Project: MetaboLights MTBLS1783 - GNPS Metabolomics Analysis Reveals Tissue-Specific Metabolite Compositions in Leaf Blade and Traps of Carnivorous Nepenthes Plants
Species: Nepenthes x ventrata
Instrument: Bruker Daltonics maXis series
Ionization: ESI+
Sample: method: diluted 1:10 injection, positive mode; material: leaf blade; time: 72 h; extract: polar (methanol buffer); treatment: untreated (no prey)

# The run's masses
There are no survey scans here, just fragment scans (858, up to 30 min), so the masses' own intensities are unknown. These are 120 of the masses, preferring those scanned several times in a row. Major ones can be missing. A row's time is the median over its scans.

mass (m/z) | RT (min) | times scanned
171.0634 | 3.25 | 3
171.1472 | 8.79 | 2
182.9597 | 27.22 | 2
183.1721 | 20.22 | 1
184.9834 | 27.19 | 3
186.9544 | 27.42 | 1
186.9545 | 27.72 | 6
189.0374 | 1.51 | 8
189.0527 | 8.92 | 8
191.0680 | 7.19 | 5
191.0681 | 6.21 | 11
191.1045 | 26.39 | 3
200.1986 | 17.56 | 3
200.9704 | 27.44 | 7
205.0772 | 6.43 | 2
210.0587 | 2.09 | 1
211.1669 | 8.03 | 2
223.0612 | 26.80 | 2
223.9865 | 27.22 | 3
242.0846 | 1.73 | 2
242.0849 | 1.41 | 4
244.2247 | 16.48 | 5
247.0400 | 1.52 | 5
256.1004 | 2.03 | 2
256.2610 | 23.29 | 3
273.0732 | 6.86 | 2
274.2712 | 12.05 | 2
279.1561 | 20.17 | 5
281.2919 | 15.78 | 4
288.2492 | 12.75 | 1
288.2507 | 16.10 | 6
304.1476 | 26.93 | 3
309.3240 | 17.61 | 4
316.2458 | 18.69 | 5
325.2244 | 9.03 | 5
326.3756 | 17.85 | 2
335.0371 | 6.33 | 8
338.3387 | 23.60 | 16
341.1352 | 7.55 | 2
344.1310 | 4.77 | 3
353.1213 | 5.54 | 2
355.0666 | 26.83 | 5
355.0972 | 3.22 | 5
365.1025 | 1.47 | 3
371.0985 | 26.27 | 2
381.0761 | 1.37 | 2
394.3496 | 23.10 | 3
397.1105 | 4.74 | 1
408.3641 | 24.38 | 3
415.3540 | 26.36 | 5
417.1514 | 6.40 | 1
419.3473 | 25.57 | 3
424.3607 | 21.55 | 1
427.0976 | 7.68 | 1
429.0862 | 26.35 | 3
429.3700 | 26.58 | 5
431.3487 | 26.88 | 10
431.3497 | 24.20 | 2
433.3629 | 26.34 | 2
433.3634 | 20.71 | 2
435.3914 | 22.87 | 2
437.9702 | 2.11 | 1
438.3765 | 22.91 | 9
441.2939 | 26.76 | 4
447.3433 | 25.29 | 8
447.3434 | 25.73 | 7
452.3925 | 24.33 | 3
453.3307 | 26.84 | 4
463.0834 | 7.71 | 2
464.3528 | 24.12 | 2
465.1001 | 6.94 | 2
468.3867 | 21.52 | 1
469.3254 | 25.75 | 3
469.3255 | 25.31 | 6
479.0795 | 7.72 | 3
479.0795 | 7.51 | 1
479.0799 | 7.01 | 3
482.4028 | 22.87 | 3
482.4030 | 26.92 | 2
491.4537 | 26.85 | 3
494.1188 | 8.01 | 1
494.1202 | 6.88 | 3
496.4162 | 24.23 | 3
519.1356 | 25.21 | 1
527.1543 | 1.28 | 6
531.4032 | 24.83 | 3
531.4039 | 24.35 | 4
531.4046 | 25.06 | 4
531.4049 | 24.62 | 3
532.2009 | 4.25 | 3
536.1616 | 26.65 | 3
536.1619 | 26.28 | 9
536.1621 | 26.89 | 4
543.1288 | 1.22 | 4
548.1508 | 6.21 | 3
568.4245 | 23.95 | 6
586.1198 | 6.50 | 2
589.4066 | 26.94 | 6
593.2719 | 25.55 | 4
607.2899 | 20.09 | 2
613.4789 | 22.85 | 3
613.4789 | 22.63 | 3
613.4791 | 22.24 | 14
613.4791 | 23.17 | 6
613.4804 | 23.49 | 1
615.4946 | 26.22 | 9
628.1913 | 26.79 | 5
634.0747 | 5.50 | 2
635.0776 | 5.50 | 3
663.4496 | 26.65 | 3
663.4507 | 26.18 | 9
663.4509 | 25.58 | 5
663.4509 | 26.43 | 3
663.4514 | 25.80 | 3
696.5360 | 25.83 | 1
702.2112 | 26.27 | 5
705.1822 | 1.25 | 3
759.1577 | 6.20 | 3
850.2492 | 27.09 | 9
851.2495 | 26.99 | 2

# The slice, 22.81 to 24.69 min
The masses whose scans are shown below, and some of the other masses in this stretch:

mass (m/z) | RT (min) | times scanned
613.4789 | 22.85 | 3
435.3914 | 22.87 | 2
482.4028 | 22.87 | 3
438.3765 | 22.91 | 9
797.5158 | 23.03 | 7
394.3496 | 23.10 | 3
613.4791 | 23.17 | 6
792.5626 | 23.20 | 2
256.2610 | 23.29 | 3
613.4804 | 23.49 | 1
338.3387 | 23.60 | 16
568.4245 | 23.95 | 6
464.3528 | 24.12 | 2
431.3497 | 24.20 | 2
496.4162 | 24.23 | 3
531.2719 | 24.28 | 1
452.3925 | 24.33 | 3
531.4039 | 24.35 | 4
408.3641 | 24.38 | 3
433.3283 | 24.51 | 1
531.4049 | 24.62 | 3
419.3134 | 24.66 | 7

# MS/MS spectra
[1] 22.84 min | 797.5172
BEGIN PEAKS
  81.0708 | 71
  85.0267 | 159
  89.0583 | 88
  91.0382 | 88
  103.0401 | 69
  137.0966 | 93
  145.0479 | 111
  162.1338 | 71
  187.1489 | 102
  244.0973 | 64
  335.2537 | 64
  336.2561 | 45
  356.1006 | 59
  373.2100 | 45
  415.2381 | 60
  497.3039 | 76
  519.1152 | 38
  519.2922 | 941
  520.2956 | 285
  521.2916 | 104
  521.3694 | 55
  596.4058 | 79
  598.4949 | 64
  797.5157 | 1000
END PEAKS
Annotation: Small ions: 137.0966 C9H13O+, 91.0382 C3H7O3+, 89.0583 C4H9O2+, 81.0708 C6H9+. No formula scored well. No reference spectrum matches.

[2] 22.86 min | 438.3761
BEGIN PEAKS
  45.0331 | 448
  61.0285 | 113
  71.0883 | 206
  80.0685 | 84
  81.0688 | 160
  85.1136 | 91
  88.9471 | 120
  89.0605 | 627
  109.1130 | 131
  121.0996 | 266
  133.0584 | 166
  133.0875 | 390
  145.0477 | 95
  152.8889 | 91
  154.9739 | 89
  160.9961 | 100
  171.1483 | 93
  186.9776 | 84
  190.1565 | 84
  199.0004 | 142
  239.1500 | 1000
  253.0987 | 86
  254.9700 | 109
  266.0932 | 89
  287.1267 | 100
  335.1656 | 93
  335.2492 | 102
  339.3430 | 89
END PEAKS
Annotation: Ion formula probably C23H52NO6+. This scan alone may not settle the call.
Peak formulas, by exact mass: m/z 239.1500 C10H23O6+; m/z 81.0688 C6H9+; m/z 61.0285 C2H5O2+; m/z 45.0331 C2H5O+

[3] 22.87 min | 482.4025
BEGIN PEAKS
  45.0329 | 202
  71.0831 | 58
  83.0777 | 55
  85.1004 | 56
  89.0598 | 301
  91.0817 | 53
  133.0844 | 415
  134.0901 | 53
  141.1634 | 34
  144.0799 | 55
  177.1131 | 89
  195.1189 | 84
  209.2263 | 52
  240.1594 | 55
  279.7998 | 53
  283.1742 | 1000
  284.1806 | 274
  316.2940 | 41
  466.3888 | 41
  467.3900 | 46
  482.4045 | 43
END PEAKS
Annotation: C25H56NO7+; most likely C25H52O7 as [M+NH4]+. No structure assigned.
Candidates for C25H52O7 [M+NH4]+, with the chance of each: CCCCCCCCCCCCCOCCOCCOCCOCCOCCOCCO: 0.12; CCCCCCCCCCCC(C)OCCOCCOCCOCCOCCOCCO (in silico): 0.07; not listed: 0.81
Peak formulas, by exact mass: m/z 482.4045 C25H56NO7+ precursor; m/z 283.1742 C12H27O7+; m/z 240.1594 C13H22NO3+; m/z 209.2263 C15H29+; m/z 85.1004 C6H13+; m/z 45.0329 C2H5O+

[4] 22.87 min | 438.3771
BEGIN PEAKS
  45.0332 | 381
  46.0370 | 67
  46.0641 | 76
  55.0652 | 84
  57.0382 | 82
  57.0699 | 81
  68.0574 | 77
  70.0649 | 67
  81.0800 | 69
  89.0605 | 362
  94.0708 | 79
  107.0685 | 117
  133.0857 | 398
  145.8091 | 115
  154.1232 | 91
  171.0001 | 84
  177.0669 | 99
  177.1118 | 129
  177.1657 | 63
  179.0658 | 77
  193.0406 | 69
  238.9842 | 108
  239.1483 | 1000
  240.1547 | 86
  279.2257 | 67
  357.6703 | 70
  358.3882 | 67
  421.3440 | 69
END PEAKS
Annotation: Ion formula probably C23H52NO6+. This scan alone may not settle the call.
Candidates for C23H48O6 [M+NH4]+, with the chance of each: 2-[2-[2-[2-(2-tridecoxyethoxy)ethoxy]ethoxy]ethoxy]ethanol, CCCCCCCCCCCCCOCCOCCOCCOCCOCCO: 0.24; not listed: 0.76
Peak formulas, by exact mass: m/z 239.1483 C10H23O6+; m/z 154.1232 C9H16NO+; m/z 57.0699 C4H9+; m/z 45.0332 C2H5O+

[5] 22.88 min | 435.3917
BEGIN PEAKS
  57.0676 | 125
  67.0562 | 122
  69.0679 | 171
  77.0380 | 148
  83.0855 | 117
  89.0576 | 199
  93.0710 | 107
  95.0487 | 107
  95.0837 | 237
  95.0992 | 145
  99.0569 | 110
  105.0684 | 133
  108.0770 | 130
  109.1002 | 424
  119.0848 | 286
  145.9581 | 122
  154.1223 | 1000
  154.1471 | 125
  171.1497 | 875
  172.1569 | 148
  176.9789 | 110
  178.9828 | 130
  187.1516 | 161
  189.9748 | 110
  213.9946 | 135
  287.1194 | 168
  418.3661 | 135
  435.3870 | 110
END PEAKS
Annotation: Neutral losses: NH3 to 418.3661. Small ions: 171.1497 C9H19N2O+, 119.0848 C9H11+, 83.0855 C6H11+, 77.0380 C6H5+. No formula scored well. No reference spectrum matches.

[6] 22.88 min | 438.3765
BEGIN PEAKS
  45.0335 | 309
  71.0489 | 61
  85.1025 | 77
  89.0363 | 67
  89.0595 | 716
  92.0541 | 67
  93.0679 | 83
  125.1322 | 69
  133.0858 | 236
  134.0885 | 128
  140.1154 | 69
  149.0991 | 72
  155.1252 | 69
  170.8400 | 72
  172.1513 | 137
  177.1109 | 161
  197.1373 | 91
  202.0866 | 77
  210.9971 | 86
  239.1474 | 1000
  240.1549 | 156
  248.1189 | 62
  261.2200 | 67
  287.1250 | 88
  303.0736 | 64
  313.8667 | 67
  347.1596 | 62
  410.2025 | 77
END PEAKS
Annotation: Ion formula probably C23H52NO6+.
Candidates for C23H48O6 [M+NH4]+, with the chance of each: 2-[2-[2-[2-(2-tridecoxyethoxy)ethoxy]ethoxy]ethoxy]ethanol, CCCCCCCCCCCCCOCCOCCOCCOCCOCCO: 0.39; CCCCCCCC(CCCCC)OCCOCCOCCOCCOCCO: 0.03; not listed: 0.58
Peak formulas, by exact mass: m/z 239.1474 C10H23O6+; m/z 125.1322 C9H17+; m/z 71.0489 C4H7O+; m/z 45.0335 C2H5O+

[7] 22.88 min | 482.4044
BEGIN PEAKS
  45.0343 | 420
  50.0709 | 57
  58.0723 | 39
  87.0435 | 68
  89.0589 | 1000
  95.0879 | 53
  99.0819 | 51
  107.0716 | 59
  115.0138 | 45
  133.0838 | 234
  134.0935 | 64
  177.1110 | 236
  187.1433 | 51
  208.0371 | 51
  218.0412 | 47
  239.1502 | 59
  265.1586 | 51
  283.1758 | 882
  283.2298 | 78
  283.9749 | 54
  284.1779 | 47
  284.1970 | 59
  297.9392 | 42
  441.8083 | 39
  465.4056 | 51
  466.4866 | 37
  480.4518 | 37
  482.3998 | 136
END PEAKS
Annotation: C25H56NO7+; most likely C25H52O7 as [M+NH4]+. No structure assigned. Class: Organooxygen compounds.
Candidates for C25H52O7 [M+NH4]+, with the chance of each: CCCCCCCCCCCCCOCCOCCOCCOCCOCCOCCO: 0.12; CCCCCCCCCCCC(C)OCCOCCOCCOCCOCCOCCO (in silico): 0.07; not listed: 0.81
Peak formulas, by exact mass: m/z 482.3998 C25H56NO7+ precursor; m/z 283.1758 C12H27O7+; m/z 239.1502 C10H23O6+; m/z 87.0435 C4H7O2+; m/z 45.0343 C2H5O+

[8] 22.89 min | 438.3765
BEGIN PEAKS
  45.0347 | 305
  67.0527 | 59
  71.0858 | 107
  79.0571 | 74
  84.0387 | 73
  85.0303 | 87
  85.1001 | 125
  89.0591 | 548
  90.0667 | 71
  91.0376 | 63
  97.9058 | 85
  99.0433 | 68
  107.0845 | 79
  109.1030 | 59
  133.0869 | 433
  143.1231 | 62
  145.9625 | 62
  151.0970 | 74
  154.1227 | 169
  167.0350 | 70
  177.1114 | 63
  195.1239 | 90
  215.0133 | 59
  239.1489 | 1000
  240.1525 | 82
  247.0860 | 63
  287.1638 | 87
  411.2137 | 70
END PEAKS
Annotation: Ion formula probably C23H52NO6+.
Candidates for C23H48O6 [M+NH4]+, with the chance of each: 2-[2-[2-[2-(2-tridecoxyethoxy)ethoxy]ethoxy]ethoxy]ethanol, CCCCCCCCCCCCCOCCOCCOCCOCCOCCO: 0.39; CCCCCCCCCC(CCC)OCCOCCOCCOCCOCCO: 0.03; not listed: 0.58
Peak formulas, by exact mass: m/z 239.1489 C10H23O6+; m/z 154.1227 C9H16NO+; m/z 151.0970 C6H15O4+; m/z 107.0845 C8H11+; m/z 99.0433 C5H7O2+; m/z 91.0376 C3H7O3+; m/z 85.1001 C6H13+; m/z 71.0858 C5H11+

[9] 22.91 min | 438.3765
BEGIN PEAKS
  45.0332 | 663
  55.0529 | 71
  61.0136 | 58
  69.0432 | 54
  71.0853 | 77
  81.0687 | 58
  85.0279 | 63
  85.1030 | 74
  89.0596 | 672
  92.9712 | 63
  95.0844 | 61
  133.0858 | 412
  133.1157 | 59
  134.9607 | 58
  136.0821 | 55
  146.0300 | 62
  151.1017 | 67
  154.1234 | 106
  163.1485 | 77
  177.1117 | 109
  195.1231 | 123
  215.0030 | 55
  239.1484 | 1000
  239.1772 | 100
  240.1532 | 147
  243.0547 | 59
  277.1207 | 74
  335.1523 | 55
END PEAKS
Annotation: C23H52NO6+; most likely C23H48O6 as [M+NH4]+. No structure assigned. Class: Organooxygen compounds.
Candidates for C23H48O6 [M+NH4]+, with the chance of each: 2-[2-[2-[2-(2-tridecoxyethoxy)ethoxy]ethoxy]ethoxy]ethanol, CCCCCCCCCCCCCOCCOCCOCCOCCOCCO: 0.39; CCCCCCCCCC(CCC)OCCOCCOCCOCCOCCO: 0.05; CCCCCCCCC(CCCC)OCCOCCOCCOCCOCCO: 0.04; CCCCCCCOCCOCCOCCOCCOCCOCCCCCC: 0.03; not listed: 0.49
Peak formulas, by exact mass: m/z 239.1484 C10H23O6+; m/z 195.1231 C8H19O5+; m/z 163.1485 C12H19+; m/z 154.1234 C9H16NO+; m/z 95.0844 C7H11+; m/z 85.0279 C4H5O2+; m/z 81.0687 C6H9+; m/z 71.0853 C5H11+; m/z 55.0529 C4H7+; m/z 45.0332 C2H5O+

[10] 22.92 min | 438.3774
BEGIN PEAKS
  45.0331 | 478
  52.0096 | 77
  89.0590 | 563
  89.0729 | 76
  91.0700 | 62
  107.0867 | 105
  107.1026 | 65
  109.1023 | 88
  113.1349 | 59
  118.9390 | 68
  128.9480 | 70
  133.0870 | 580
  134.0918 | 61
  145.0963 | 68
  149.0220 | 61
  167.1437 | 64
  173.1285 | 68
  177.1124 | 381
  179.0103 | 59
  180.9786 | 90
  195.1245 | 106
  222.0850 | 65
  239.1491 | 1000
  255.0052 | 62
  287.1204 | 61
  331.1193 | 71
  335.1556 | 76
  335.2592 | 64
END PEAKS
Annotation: Ion formula probably C23H52NO6+.
Candidates for C23H48O6 [M+NH4]+, with the chance of each: 2-[2-[2-[2-(2-tridecoxyethoxy)ethoxy]ethoxy]ethoxy]ethanol, CCCCCCCCCCCCCOCCOCCOCCOCCOCCO: 0.14; not listed: 0.86
Peak formulas, by exact mass: m/z 239.1491 C10H23O6+; m/z 167.1437 C11H19O+; m/z 45.0331 C2H5O+

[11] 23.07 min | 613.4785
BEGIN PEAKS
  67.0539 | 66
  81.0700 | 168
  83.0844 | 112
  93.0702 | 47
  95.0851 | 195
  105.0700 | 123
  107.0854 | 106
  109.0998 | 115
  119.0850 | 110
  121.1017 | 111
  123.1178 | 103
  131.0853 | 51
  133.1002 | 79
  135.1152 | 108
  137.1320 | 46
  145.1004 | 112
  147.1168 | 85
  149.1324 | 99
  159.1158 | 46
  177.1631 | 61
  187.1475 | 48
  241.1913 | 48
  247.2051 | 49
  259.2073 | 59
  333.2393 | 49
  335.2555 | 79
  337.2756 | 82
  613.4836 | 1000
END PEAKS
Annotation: C39H65O5+; most likely C39H64O5 as [M+H]+. No structure assigned. Class: Glycerolipids.
Peak formulas, by exact mass: m/z 613.4836 C39H65O5+ precursor; m/z 337.2756 C21H37O3+; m/z 335.2555 C21H35O3+; m/z 333.2393 C21H33O3+; m/z 247.2051 C17H27O+; m/z 187.1475 C14H19+; m/z 177.1631 C13H21+; m/z 159.1158 C12H15+; m/z 149.1324 C11H17+; m/z 147.1168 C11H15+; m/z 145.1004 C11H13+; m/z 137.1320 C10H17+; m/z 133.1002 C10H13+; m/z 131.0853 C10H11+; m/z 123.1178 C9H15+; m/z 121.1017 C9H13+; m/z 119.0850 C9H11+; m/z 109.0998 C8H13+; m/z 107.0854 C8H11+; m/z 105.0700 C8H9+; m/z 95.0851 C7H11+; m/z 93.0702 C7H9+; m/z 83.0844 C6H11+; m/z 81.0700 C6H9+; m/z 67.0539 C5H7+

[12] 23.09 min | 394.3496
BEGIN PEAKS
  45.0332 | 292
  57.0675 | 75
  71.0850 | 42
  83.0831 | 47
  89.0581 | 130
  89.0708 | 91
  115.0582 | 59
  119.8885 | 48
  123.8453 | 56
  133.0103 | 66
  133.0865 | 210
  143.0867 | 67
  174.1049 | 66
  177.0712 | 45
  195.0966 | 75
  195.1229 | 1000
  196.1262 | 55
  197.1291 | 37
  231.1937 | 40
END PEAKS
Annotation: C21H48NO5+; most likely C21H44O5 as [M+NH4]+. No structure assigned. This scan alone may not settle the call.
Candidates for C21H44O5 [M+NH4]+, with the chance of each: 2-[2-[2-(2-tridecoxyethoxy)ethoxy]ethoxy]ethanol, CCCCCCCCCCCCCOCCOCCOCCOCCO: 0.12; 2-[2-[2-(2-tridecan-7-yloxyethoxy)ethoxy]ethoxy]ethanol, CCCCCCC(CCCCCC)OCCOCCOCCOCCO: 0.06; CCCCCCCCCCCC(C)OCCOCCOCCOCCO (in silico): 0.04; not listed: 0.78
Peak formulas, by exact mass: m/z 195.1229 C8H19O5+; m/z 71.0850 C5H11+; m/z 45.0332 C2H5O+

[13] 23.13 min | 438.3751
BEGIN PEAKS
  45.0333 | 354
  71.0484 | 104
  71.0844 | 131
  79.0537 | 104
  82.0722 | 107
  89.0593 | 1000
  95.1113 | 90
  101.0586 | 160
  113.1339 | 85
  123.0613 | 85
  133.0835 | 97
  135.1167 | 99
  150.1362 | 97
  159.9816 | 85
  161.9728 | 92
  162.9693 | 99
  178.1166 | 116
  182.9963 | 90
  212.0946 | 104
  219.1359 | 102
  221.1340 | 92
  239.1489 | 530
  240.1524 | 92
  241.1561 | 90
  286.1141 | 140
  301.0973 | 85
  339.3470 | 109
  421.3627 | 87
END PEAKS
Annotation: Ion formula probably C23H52NO6+. This scan alone may not settle the call.
Candidates for C23H48O6 [M+NH4]+, with the chance of each: 2-[2-[2-[2-(2-tridecoxyethoxy)ethoxy]ethoxy]ethoxy]ethanol, CCCCCCCCCCCCCOCCOCCOCCOCCOCCO: 0.21; not listed: 0.79
Peak formulas, by exact mass: m/z 239.1489 C10H23O6+; m/z 135.1167 C10H15+; m/z 101.0586 C5H9O2+; m/z 79.0537 C6H7+; m/z 71.0844 C5H11+; m/z 71.0484 C4H7O+; m/z 45.0333 C2H5O+

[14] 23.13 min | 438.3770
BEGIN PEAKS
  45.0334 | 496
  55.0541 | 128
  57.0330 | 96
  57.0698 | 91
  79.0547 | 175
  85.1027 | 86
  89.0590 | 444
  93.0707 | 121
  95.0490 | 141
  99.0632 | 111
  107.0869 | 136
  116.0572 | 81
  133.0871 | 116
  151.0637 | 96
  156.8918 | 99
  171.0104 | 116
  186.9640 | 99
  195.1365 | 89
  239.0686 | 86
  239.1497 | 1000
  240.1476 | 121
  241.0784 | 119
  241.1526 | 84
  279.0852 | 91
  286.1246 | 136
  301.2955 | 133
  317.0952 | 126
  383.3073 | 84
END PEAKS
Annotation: Ion formula probably C23H52NO6+. This scan alone may not settle the call.
Candidates for C23H48O6 [M+NH4]+, with the chance of each: 2-[2-[2-[2-(2-tridecoxyethoxy)ethoxy]ethoxy]ethoxy]ethanol, CCCCCCCCCCCCCOCCOCCOCCOCCOCCO: 0.24; not listed: 0.76
Peak formulas, by exact mass: m/z 239.1497 C10H23O6+; m/z 195.1365 C12H19O2+; m/z 95.0490 C6H7O+; m/z 93.0707 C7H9+; m/z 79.0547 C6H7+; m/z 57.0698 C4H9+; m/z 57.0330 C3H5O+; m/z 55.0541 C4H7+; m/z 45.0334 C2H5O+

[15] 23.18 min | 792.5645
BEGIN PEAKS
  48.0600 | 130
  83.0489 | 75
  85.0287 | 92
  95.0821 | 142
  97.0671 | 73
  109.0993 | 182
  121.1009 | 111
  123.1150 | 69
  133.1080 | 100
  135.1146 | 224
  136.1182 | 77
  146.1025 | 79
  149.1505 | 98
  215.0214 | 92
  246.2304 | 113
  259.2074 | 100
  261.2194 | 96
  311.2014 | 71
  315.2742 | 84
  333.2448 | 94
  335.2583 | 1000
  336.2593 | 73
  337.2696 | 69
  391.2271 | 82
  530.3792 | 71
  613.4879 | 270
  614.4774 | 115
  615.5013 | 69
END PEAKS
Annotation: Small ions: 121.1009 C9H13+, 85.0287 C4H5O2+. No formula scored well. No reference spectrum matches.

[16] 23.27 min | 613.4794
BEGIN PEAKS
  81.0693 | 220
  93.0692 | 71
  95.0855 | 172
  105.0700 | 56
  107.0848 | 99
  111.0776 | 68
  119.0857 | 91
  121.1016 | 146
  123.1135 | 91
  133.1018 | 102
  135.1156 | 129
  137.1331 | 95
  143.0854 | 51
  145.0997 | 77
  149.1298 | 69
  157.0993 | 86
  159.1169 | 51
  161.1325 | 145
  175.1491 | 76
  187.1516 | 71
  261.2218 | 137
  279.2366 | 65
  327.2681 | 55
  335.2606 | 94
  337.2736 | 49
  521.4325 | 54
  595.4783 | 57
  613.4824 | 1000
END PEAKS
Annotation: Ion formula probably C39H65O5+.
Peak formulas, by exact mass: m/z 613.4824 C39H65O5+ precursor; m/z 521.4325 C36H57O2+ loss of C3H8O3; m/z 337.2736 C21H37O3+; m/z 327.2681 C23H35O+; m/z 261.2218 C18H29O+; m/z 175.1491 C13H19+; m/z 161.1325 C12H17+; m/z 159.1169 C12H15+; m/z 145.0997 C11H13+; m/z 143.0854 C11H11+; m/z 137.1331 C10H17+; m/z 135.1156 C10H15+; m/z 133.1018 C10H13+; m/z 121.1016 C9H13+; m/z 119.0857 C9H11+; m/z 107.0848 C8H11+; m/z 105.0700 C8H9+; m/z 95.0855 C7H11+; m/z 93.0692 C7H9+; m/z 81.0693 C6H9+

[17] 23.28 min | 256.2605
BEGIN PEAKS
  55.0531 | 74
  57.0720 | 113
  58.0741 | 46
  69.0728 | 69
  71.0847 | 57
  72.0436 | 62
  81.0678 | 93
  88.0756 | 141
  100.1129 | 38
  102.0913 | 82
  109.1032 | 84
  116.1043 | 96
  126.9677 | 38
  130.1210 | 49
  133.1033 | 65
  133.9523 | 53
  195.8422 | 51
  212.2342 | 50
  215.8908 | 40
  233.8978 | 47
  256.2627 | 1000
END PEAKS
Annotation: The ion is C16H34NO+. This scan alone may not settle the call.

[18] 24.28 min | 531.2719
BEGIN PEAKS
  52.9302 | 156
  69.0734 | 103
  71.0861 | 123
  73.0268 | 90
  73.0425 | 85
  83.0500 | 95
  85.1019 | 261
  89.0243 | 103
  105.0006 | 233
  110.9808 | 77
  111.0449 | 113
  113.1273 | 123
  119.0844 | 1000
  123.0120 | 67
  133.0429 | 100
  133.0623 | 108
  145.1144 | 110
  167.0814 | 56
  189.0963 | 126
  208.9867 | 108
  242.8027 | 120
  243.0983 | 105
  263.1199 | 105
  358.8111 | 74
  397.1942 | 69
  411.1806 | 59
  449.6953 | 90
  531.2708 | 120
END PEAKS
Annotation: Small ions: 111.0449 C6H7O2+, 85.1019 C6H13+, 83.0500 C5H7O+, 71.0861 C5H11+. No formula scored well. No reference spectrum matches.

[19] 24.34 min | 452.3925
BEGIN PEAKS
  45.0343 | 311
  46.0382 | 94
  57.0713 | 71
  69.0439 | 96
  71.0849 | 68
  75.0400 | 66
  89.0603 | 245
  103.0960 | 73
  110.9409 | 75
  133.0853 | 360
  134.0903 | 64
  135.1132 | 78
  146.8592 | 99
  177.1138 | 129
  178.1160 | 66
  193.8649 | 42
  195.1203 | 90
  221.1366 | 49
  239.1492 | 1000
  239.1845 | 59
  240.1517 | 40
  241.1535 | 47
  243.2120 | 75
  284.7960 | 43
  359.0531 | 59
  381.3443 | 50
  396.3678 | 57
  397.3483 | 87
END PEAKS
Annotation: Small ions: 89.0603 C4H9O2+, 71.0849 C5H11+, 69.0439 C3H5N2+, 45.0343 C2H5O+. No formula scored well. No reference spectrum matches.

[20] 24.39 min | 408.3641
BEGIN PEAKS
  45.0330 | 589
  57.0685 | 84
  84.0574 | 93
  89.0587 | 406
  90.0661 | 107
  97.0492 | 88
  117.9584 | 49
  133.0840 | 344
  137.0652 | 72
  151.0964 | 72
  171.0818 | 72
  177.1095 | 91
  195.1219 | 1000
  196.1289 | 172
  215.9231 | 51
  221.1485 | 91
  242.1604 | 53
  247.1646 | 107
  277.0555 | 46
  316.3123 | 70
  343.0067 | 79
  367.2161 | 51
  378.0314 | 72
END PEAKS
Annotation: Small ions: 89.0587 C4H9O2+, 57.0685 C4H9+, 45.0330 C2H5O+. No formula scored well. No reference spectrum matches.

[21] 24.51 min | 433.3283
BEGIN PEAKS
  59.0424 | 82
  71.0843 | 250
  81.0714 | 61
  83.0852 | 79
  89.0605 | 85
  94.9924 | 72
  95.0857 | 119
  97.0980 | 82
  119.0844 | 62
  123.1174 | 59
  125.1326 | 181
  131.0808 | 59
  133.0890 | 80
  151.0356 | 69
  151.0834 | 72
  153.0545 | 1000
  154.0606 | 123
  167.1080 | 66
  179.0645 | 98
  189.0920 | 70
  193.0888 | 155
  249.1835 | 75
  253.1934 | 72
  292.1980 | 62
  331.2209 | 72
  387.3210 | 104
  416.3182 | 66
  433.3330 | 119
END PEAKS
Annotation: Ion formula probably C27H45O4+.
Peak formulas, by exact mass: m/z 433.3330 C27H45O4+ precursor; m/z 249.1835 C16H25O2+; m/z 189.0920 C12H13O2+; m/z 153.0545 C8H9O3+; m/z 125.1326 C9H17+; m/z 123.1174 C9H15+; m/z 119.0844 C9H11+; m/z 95.0857 C7H11+; m/z 83.0852 C6H11+; m/z 71.0843 C5H11+

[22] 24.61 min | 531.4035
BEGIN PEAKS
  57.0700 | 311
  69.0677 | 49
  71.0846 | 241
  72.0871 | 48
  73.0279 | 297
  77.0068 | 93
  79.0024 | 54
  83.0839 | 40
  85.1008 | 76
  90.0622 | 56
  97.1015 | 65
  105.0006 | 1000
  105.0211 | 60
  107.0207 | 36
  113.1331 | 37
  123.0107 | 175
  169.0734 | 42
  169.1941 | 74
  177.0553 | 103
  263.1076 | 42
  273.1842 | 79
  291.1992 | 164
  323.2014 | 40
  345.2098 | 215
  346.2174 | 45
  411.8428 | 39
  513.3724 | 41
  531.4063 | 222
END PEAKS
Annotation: [M+H]+ of C30H58O5S; probably CCCCCCCCCCCCOC(=O)CCSCCC(=O)OCCCCCCC(O)CCCCC or a near isomer. Class: Carboxylic acids and derivatives.
Peak formulas, by exact mass: m/z 531.4063 C30H59O5S+ precursor; m/z 345.2098 C18H33O4S+; m/z 291.1992 C15H31O3S+; m/z 273.1842 C18H25O2+; m/z 169.1941 C12H25+; m/z 123.0107 C3H7O3S+; m/z 105.0006 C3H5O2S+; m/z 97.1015 C7H13+; m/z 85.1008 C6H13+; m/z 73.0279 C3H5O2+; m/z 71.0846 C5H11+; m/z 57.0700 C4H9+

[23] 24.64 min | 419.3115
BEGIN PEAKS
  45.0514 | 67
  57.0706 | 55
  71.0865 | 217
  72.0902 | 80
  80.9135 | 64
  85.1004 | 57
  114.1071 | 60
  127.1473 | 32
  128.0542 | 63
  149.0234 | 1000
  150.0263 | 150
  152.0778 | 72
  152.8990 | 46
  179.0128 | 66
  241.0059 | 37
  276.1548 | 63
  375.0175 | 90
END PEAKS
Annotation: Ion formula probably C26H43O4+. Class: Benzene and substituted derivatives.
Peak formulas, by exact mass: m/z 149.0234 C8H5O3+; m/z 85.1004 C6H13+; m/z 71.0865 C5H11+; m/z 57.0706 C4H9+

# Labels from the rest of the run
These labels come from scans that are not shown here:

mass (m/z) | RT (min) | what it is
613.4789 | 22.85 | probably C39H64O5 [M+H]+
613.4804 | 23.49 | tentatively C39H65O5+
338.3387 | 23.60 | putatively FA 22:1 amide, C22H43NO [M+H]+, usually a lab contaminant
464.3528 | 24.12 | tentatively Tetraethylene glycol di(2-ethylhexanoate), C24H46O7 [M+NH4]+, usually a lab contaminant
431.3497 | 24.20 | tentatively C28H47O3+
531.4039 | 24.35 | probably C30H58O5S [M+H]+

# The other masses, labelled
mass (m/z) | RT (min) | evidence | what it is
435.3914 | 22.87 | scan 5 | not assigned
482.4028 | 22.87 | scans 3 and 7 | probably C25H52O7 [M+NH4]+, in a PEG-type series, so probably a contaminant
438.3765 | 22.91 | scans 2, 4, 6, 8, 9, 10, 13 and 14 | probably C23H48O6 [M+NH4]+, in a PEG-type series, so probably a contaminant
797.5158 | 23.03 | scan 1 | not assigned
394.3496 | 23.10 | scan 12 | probably C21H44O5 [M+NH4]+, in a PEG-type series, so probably a contaminant
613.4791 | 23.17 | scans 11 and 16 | probably C39H64O5 [M+H]+
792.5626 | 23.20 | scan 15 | not assigned
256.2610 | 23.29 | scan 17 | probably C16H34NO+
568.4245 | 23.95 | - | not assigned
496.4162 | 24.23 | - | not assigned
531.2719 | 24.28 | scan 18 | not assigned
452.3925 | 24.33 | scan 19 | not assigned
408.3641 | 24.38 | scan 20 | not assigned
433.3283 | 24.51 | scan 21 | tentatively C27H45O4+
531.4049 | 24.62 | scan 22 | likely CCCCCCCCCCCCOC(=O)CCSCCC(=O)OCCCCCCC(O)CCCCC or an isomer, C30H58O5S [M+H]+, usually a lab contaminant
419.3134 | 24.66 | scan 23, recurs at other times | tentatively C26H43O4+ (perhaps background, or a peak's tail)